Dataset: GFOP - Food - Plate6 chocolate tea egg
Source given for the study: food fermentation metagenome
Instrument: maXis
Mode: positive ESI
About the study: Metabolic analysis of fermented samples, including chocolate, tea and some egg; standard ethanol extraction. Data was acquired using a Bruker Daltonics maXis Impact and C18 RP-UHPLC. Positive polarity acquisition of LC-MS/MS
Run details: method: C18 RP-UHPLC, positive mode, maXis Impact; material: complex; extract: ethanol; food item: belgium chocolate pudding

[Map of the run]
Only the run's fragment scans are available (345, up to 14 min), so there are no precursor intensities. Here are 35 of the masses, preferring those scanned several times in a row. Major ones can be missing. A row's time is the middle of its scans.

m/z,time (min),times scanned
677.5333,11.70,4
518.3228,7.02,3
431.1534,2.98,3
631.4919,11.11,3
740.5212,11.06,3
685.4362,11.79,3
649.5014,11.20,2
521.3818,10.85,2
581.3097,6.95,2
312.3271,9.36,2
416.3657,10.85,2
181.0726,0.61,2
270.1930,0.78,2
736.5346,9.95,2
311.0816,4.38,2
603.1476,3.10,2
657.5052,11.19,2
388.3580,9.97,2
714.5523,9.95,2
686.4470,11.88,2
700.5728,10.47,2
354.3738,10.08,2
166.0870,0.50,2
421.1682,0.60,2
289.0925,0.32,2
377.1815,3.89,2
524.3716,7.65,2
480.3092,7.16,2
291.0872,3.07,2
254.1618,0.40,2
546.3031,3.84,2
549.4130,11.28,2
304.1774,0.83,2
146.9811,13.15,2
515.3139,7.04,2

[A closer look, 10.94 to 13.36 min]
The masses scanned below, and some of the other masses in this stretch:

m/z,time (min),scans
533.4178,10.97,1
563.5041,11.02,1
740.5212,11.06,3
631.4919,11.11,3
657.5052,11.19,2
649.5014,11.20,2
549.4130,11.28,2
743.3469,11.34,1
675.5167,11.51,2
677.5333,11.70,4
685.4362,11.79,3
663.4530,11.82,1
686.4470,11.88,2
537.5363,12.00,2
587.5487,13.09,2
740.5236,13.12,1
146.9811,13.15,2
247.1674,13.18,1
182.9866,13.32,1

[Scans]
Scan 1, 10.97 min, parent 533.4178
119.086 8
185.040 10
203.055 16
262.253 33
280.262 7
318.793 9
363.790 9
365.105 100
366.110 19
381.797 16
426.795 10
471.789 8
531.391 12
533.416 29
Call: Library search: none. No formula scored well. Fragments with one fitting formula: 119.086 C9H11+.

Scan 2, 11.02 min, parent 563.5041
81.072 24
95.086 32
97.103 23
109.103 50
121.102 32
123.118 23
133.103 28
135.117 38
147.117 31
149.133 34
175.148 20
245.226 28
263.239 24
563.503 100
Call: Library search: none. Ranked ion formulas (unconfirmed): C36H67O4+ 0.59. If C36H67O4+: assigned ions: 149.133 C11H17+, 135.117 C10H15+, 109.103 C8H13+.

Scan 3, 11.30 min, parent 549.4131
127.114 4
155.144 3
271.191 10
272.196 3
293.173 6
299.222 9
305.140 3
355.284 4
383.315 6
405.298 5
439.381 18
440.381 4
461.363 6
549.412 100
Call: Fragment formulas: 405.298 C23H42NaO4+, 383.315 C21H44NaO4+, 293.173 C15H26NaO4+, 271.191 C15H27O4+. Tentative composition C31H58NaO6+.

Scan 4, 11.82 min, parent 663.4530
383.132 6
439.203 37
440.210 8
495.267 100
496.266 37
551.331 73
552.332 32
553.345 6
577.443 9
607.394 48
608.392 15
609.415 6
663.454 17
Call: Assigned product ions: 551.331 C34H48O4P+, 495.267 C30H40O4P+. [M+H]+ of Tris(2,4-di-tert-butylphenyl)phosphate (C42H63O4P); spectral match. CC(C)(C)c1ccc(OP(=O)(Oc2ccc(C(C)(C)C)cc2C(C)(C)C)Oc2ccc(C(C)(C)C)cc2C(C)(C)C)c(C(C)(C)C)c1. Class: Organic acids and derivatives / Organic phosphoric acids and derivatives.

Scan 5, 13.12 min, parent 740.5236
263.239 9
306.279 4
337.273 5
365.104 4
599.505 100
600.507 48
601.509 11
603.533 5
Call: phosphatidylethanolamine; PE 36:4; C41H74NO8P; [M+H]+.

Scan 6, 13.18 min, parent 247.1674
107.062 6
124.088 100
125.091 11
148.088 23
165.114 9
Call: Fragment formulas: 165.114 C8H13N4+, 148.088 C8H10N3+, 124.088 C6H10N3+, 107.062 C6H7N2+. Tentative composition C12H19N6+. Confidence 0.74.

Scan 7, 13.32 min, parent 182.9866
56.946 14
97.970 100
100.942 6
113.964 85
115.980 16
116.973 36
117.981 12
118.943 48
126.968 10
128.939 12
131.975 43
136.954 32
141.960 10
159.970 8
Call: Reads as inorganic or metal-containing ion. Confidence 0.80.

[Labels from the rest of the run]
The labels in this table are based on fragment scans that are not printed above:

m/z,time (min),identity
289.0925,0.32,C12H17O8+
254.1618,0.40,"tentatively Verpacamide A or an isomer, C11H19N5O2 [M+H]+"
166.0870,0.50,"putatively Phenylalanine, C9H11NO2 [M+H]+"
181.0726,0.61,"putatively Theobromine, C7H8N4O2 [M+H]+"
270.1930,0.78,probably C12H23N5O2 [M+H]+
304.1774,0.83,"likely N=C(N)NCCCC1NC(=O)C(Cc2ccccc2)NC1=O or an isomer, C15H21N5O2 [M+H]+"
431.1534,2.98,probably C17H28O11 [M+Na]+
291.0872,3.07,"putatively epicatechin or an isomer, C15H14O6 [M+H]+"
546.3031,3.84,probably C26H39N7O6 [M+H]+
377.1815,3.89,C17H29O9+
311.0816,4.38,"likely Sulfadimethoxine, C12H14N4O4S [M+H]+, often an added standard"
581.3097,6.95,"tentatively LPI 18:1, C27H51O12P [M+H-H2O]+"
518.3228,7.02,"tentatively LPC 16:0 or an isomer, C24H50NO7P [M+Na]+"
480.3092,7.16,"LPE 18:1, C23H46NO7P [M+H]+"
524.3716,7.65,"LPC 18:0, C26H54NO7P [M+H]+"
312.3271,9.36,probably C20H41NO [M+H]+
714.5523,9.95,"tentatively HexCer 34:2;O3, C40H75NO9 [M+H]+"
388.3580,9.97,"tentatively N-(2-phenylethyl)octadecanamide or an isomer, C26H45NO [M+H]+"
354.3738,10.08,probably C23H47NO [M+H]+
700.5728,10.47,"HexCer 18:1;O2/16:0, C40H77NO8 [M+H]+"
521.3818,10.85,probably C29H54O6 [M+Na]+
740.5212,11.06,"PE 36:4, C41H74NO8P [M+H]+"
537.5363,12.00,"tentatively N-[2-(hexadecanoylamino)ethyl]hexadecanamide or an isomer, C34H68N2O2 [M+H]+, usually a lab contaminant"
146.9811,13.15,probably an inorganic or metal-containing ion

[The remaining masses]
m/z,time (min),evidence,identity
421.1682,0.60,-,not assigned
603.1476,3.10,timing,probably [2M+Na]+ of the molecule that gives 291.0872 (putatively epicatechin or an isomer)
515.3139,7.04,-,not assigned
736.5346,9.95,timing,probably [M+Na]+ of the molecule that gives 714.5523 (tentatively HexCer 34:2;O3)
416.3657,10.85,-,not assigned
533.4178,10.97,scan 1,not assigned
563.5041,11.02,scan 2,not assigned
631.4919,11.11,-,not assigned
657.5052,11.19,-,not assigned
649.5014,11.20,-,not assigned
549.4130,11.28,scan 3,tentatively C31H58NaO6+
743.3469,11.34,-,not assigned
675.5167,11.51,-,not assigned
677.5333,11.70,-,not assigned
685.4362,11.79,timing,"probably [M+Na]+ of the molecule that gives 663.4530 (putatively Tris(2,4-di-tert-butylphenyl)phosphate), usually a lab contaminant"
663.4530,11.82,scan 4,"putatively Tris(2,4-di-tert-butylphenyl)phosphate, C42H63O4P [M+H]+, usually a lab contaminant"
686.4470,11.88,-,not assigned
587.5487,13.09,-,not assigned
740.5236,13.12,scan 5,"PE 36:4, C41H74NO8P [M+H]+"
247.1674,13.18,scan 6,tentatively C12H19N6+
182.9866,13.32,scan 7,probably an inorganic or metal-containing ion

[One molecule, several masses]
- At 3.07 min, 2 masses probably come from one molecule, putatively epicatechin or an isomer (C15H14O6): 291.0872 [M+H]+ and 603.1476 [2M+Na]+.
- At 9.95 min, 2 masses probably come from one molecule, tentatively HexCer 34:2;O3 (C40H75NO9): 714.5523 [M+H]+ and 736.5346 [M+Na]+.
- At 11.82 min, 2 masses probably come from one molecule, putatively Tris(2,4-di-tert-butylphenyl)phosphate (C42H63O4P), usually a lab contaminant: 663.4530 [M+H]+ and 685.4362 [M+Na]+.